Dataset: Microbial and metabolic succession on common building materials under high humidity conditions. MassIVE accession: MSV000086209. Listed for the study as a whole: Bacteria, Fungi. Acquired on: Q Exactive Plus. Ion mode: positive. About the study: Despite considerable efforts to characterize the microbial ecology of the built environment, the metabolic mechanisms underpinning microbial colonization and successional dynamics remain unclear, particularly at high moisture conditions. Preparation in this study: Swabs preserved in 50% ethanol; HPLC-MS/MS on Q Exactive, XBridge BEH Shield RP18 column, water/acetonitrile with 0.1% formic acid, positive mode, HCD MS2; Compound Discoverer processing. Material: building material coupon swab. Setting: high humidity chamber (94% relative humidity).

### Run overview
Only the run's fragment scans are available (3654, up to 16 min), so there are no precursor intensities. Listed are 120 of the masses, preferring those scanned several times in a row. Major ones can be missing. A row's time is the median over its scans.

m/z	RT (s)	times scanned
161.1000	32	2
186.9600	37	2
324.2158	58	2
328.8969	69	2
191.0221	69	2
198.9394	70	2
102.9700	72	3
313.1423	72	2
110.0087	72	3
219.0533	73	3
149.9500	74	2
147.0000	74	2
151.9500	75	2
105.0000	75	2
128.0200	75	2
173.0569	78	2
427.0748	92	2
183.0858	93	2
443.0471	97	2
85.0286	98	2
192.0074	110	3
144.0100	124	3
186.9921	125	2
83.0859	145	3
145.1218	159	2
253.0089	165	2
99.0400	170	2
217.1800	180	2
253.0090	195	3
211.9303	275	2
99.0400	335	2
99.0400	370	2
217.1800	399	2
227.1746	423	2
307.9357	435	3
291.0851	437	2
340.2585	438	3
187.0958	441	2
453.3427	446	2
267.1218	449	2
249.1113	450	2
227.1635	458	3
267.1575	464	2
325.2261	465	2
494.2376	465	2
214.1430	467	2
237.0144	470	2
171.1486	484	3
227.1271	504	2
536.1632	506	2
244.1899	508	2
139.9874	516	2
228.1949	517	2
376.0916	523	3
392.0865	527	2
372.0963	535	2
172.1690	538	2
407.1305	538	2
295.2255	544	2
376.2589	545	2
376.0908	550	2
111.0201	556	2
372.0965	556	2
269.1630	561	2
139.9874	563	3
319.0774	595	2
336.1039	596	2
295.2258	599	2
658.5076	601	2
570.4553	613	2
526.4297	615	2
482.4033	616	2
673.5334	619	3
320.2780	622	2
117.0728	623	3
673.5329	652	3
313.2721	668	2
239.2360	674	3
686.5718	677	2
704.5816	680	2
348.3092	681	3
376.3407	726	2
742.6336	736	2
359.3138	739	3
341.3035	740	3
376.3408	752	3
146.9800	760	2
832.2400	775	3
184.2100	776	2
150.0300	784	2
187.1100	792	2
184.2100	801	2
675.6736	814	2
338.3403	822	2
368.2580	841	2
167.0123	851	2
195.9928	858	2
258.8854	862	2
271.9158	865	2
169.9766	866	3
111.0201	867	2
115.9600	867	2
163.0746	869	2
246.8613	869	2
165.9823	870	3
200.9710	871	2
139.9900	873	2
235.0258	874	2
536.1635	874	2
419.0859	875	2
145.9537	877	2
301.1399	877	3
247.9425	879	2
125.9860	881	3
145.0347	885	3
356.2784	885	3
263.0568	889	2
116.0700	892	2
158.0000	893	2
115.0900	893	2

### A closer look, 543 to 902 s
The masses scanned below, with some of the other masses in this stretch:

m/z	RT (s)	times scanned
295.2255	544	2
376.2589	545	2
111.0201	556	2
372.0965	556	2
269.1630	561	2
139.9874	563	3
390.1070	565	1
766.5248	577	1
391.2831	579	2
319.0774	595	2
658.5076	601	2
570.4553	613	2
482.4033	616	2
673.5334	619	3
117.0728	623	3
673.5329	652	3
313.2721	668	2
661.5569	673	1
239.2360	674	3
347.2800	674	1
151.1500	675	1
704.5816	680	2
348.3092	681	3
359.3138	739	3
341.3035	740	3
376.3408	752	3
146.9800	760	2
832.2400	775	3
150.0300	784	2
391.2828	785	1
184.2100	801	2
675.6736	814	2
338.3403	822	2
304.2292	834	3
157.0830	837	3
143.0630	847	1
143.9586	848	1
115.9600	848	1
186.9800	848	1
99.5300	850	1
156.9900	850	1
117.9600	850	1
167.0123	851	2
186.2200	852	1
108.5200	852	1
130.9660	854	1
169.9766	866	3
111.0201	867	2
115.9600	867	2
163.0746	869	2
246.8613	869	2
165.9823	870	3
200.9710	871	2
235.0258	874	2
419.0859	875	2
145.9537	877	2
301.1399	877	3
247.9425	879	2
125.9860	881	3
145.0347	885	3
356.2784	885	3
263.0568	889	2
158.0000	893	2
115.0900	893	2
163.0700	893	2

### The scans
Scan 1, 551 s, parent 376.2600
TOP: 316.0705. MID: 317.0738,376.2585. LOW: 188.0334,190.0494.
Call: Best ion formula, uncertain: C21H34N3O3+. A better scan would help confirm this. Some main peaks are unassigned, so the spectrum may be mixed.

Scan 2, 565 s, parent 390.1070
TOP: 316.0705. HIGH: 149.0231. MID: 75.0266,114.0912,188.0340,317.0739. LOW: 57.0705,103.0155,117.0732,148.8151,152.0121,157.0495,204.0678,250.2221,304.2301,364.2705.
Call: Best ion formula, uncertain: C21H16N3O5+. Another ion of the same compound would help confirm this. (p = 0.88).
Annotated peaks: m/z 316.0705 C18H10N3O3+ | m/z 188.0340 C10H6NO3+ | m/z 149.0231 C8H5O3+

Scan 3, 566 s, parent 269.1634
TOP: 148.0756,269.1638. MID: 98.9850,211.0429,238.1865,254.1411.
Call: [M+H]+ of C17H20N2O; best candidate, uncertain: Michler`s ketone, CN(C)c1ccc(C(=O)c2ccc(N(C)C)cc2)cc1. (p = 0.68). Likely class: Benzene and substituted derivatives.
Annotated peaks: m/z 269.1638 C17H21N2O+ (precursor) | m/z 148.0756 C9H10NO+
Ranked candidates for C17H20N2O [M+H]+: Michler`s ketone, CN(C)c1ccc(C(=O)c2ccc(N(C)C)cc2)cc1, p=68% | 1,3-diethyldiphenylurea, CCN(C(=O)N(CC)c1ccccc1)c1ccccc1, p=6% | something else, p=26%

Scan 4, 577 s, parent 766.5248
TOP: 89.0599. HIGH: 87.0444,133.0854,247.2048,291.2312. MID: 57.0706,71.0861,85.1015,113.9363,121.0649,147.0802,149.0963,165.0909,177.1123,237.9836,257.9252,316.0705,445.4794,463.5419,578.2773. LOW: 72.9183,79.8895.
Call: Tentatively CCCCCCCCCc1ccc(OCCOCCOCCOCCOCCOCCOCCOCCOCCOCCOCCOCCO)cc1 or a related isomer (C39H72O13, [M+NH4]+). (p = 0.53). Likely class: Phenol ethers.
Annotated peaks: m/z 445.4794 C32H61+ | m/z 291.2312 C19H31O2+ | m/z 247.2048 C17H27O+ | m/z 237.9836 C5H4NO10+ | m/z 177.1123 C8H17O4+ | m/z 165.0909 C10H13O2+ | m/z 149.0963 C10H13O+ | m/z 147.0802 C10H11O+ | m/z 133.0854 C6H13O3+ | m/z 121.0649 C8H9O+ | m/z 89.0599 C4H9O2+ | m/z 87.0444 C4H7O2+ | m/z 85.1015 C6H13+ | m/z 71.0861 C5H11+ | m/z 57.0706 C4H9+
Ranked candidates for C39H72O13 [M+NH4]+: CCCCCCCCCc1ccc(OCCOCCOCCOCCOCCOCCOCCOCCOCCOCCOCCOCCO)cc1, p=34% | CCCCCCC(C)(C)c1ccc(OCCOCCOCCOCCOCCOCCOCCOCCOCCOCCOCCOCCO)cc1, p=10% | CCC(C)CCC(CC)c1ccc(OCCOCCOCCOCCOCCOCCOCCOCCOCCOCCOCCOCCO)cc1, p=6% | CCCCC(CCCC)c1ccc(OCCOCCOCCOCCOCCOCCOCCOCCOCCOCCOCCOCCO)cc1, p=3% | something else, p=47%

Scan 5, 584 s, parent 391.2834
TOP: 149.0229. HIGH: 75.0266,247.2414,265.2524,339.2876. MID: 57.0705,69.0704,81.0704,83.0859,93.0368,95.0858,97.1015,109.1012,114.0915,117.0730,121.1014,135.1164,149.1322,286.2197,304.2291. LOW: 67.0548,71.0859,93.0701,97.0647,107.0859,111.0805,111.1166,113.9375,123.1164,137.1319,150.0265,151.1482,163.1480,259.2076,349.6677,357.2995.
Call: C24H39O4+; most likely C24H38O4 as [M+H]+. No structure assigned. (p = 0.81).
Annotated peaks: m/z 265.2524 C18H33O+ | m/z 247.2414 C18H31+ | m/z 149.1322 C11H17+ | m/z 149.0229 C8H5O3+ | m/z 135.1164 C10H15+ | m/z 121.1014 C9H13+ | m/z 109.1012 C8H13+ | m/z 97.1015 C7H13+ | m/z 95.0858 C7H11+ | m/z 83.0859 C6H11+ | m/z 81.0704 C6H9+ | m/z 69.0704 C5H9+ | m/z 67.0548 C5H7+ | m/z 57.0705 C4H9+

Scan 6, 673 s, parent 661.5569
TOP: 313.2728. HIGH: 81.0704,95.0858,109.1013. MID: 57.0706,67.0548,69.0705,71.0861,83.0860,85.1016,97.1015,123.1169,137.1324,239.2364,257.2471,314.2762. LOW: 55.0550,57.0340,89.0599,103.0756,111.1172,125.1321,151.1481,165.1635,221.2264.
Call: Best ion formula, uncertain: C38H77O8+. (p = 0.78).
Annotated peaks: m/z 313.2728 C19H37O3+ | m/z 257.2471 C16H33O2+ | m/z 239.2364 C16H31O+ | m/z 137.1324 C10H17+ | m/z 123.1169 C9H15+ | m/z 109.1013 C8H13+ | m/z 97.1015 C7H13+ | m/z 95.0858 C7H11+ | m/z 85.1016 C6H13+ | m/z 83.0860 C6H11+ | m/z 81.0704 C6H9+ | m/z 71.0861 C5H11+ | m/z 69.0705 C5H9+ | m/z 67.0548 C5H7+ | m/z 57.0706 C4H9+

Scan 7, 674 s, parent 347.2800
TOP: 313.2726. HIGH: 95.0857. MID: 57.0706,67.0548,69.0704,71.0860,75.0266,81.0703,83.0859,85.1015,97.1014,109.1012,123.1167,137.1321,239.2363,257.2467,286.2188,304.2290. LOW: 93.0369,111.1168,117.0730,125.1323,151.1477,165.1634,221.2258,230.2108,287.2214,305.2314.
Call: Best ion formula, uncertain: C19H39O5+. The call may need more than this one scan. (p = 0.60).
Annotated peaks: m/z 257.2467 C16H33O2+ | m/z 239.2363 C16H31O+ | m/z 137.1321 C10H17+ | m/z 123.1167 C9H15+ | m/z 109.1012 C8H13+ | m/z 97.1014 C7H13+ | m/z 95.0857 C7H11+ | m/z 85.1015 C6H13+ | m/z 83.0859 C6H11+ | m/z 81.0703 C6H9+ | m/z 71.0860 C5H11+ | m/z 69.0704 C5H9+ | m/z 67.0548 C5H7+ | m/z 57.0706 C4H9+

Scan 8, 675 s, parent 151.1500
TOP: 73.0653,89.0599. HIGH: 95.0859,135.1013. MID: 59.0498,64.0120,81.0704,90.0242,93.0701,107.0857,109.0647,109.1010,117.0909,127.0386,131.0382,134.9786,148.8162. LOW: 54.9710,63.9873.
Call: By mass alone: 107.0857 C8H11+, 95.0859 C7H11+, 93.0701 C7H9+, 81.0704 C6H9+. No formula scored well. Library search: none.

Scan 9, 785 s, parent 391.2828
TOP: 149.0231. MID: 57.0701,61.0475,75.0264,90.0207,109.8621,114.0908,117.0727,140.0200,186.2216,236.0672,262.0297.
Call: Tentatively Dioctyl Phthalate, CCCCCCCCOC(=O)c1ccccc1C(=O)OCCCCCCCC or a related isomer (C24H38O4, [M+H]+). (p = 0.60). Likely class: Benzene and substituted derivatives.
Annotated peaks: m/z 149.0231 C8H5O3+ | m/z 57.0701 C4H9+

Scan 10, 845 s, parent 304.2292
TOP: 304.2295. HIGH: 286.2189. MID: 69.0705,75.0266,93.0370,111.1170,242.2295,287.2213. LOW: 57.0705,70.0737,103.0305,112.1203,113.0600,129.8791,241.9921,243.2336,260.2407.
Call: Mass differences fit H2O to 286.2189. Ranked ion formulas (unconfirmed): C16H34NO2S+ 0.56. If right, neutral C16H33NO2S, [M+H]+. If C16H34NO2S+: fragment formulas: 286.2189 C16H32NOS+, 260.2407 C15H34NS+, 111.1170 C8H15+, 93.0370 C3H9OS+, 75.0266 C3H7S+, 69.0705 C5H9+. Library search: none.

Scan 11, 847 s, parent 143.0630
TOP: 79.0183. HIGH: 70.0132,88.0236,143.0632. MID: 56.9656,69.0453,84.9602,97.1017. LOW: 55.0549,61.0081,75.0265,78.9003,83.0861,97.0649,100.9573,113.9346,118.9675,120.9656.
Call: Best ion formula, uncertain: C6H11N2S+. A better scan would help confirm this. Some main peaks are unassigned, so the spectrum may be mixed.

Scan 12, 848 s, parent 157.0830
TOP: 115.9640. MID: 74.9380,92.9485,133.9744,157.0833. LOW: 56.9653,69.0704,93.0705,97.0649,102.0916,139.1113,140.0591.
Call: Best ion formula, uncertain: C6H14NaO3+. Another ion of the same compound would help confirm this. Some main peaks are unassigned, so the spectrum may be mixed.

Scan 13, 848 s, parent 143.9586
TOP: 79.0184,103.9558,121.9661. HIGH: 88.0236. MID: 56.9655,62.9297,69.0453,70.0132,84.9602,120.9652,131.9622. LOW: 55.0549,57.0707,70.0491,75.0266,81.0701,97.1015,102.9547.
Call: Likely inorganic or metal-containing ion. A better scan would help confirm this. (p = 0.78)

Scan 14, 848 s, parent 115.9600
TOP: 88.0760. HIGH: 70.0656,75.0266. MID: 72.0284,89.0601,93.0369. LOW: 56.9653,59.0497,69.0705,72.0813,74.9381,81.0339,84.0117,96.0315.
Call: No formula scored well. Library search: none.

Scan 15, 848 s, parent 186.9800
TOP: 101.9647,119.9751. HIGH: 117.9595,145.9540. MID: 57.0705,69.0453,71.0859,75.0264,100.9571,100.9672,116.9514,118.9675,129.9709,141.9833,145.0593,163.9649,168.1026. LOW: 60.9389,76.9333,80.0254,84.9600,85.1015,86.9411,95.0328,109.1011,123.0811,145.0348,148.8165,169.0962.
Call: Likely inorganic or metal-containing ion. A better scan would help confirm this. (p = 0.78)

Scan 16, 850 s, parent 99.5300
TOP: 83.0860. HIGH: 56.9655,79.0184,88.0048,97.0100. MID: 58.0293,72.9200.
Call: No formula scored well. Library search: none.

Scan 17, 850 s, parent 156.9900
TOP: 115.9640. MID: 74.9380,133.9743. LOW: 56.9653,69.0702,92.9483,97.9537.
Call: Likely inorganic or metal-containing ion. (p = 0.80)

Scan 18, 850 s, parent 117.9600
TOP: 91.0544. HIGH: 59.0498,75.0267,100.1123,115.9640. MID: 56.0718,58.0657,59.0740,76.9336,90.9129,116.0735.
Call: No formula scored well. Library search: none.

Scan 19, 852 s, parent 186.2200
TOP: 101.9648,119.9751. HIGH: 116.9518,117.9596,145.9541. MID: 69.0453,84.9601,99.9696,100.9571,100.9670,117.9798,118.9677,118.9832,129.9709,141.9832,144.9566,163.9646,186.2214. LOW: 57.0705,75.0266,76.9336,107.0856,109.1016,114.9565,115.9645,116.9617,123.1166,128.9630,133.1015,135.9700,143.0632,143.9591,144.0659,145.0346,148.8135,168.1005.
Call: Best ion formula, uncertain: C12H28N+. Some main peaks are unassigned, so the spectrum may be mixed.

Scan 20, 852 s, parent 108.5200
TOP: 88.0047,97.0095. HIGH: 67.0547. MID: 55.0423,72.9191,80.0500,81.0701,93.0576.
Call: No formula scored well. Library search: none.

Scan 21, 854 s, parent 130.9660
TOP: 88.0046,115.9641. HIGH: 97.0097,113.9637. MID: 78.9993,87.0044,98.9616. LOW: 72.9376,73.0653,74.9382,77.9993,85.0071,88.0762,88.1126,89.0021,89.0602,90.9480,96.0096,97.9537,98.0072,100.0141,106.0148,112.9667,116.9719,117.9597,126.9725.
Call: Reads as iron adduct ion (FeC2H5NO2+). A better scan would help confirm this. (p = 0.95)

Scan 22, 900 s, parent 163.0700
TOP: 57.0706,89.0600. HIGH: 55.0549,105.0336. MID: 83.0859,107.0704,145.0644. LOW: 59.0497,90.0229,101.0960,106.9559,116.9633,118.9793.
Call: By mass alone: 107.0704 C4H11O3+, 89.0600 C4H9O2+. Ranked ion formulas (unconfirmed): C5H11N2O4+ 0.44. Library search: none.

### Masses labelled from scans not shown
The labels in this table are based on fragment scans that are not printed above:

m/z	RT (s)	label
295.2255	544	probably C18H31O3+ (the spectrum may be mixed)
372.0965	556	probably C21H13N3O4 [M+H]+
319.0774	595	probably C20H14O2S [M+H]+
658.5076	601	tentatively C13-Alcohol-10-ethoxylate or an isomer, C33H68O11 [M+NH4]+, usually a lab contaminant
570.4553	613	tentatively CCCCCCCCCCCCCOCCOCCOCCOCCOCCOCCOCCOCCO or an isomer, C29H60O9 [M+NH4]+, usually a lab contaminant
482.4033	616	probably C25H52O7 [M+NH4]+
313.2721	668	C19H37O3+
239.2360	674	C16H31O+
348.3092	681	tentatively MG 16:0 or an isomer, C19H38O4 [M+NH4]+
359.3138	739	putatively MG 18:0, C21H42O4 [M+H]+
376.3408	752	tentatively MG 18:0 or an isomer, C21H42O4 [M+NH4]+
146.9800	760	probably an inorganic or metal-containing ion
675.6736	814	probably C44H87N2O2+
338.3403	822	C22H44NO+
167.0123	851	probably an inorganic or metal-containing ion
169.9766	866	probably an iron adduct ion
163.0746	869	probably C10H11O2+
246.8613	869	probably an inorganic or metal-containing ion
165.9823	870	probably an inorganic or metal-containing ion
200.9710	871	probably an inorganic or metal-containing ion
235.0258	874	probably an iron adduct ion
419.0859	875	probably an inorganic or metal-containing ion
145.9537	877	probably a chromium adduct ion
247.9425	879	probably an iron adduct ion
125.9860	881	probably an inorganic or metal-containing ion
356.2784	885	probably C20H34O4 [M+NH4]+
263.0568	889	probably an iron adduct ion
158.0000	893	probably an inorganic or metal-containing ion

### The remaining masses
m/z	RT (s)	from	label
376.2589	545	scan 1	tentatively C21H34N3O3+ (the spectrum may be mixed)
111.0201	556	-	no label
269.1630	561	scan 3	tentatively Michler`s ketone, C17H20N2O [M+H]+, usually a lab contaminant
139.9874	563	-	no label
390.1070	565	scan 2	tentatively C21H16N3O5+
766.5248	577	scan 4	tentatively CCCCCCCCCc1ccc(OCCOCCOCCOCCOCCOCCOCCOCCOCCOCCOCCOCCO)cc1 or an isomer, C39H72O13 [M+NH4]+, usually a lab contaminant
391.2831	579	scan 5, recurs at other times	probably C24H38O4 [M+H]+ (perhaps background, or a peak's tail)
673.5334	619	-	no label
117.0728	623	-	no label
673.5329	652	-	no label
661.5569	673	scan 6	tentatively C38H77O8+
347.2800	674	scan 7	tentatively C19H39O5+
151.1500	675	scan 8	no label
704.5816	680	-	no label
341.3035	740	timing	probably [M+H-H2O]+ of the molecule that gives 359.3138 (putatively MG 18:0)
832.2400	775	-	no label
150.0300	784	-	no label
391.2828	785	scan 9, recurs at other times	tentatively Dioctyl Phthalate or an isomer, C24H38O4 [M+H]+, usually a lab contaminant (perhaps background, or a peak's tail)
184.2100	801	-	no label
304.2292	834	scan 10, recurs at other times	no label (perhaps background, or a peak's tail)
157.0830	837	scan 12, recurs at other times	tentatively C6H14NaO3+ (the spectrum may be mixed) (perhaps background, or a peak's tail)
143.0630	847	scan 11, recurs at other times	tentatively C6H11N2S+ (the spectrum may be mixed) (perhaps background, or a peak's tail)
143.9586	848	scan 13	probably an inorganic or metal-containing ion
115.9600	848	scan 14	no label
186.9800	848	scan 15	probably an inorganic or metal-containing ion
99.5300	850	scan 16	no label
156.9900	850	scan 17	probably an inorganic or metal-containing ion
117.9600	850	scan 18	no label
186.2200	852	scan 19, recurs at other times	tentatively C12H28N+ (the spectrum may be mixed) (perhaps background, or a peak's tail)
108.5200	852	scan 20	no label
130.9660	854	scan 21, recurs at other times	probably an iron adduct ion (perhaps background, or a peak's tail)
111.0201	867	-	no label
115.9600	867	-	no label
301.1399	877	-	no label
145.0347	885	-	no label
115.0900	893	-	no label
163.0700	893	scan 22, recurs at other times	no label (perhaps background, or a peak's tail)

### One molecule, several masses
- At 739 s, 2 masses probably come from one molecule, putatively MG 18:0 (C21H42O4): 359.3138 [M+H]+ and 341.3035 [M+H-H2O]+.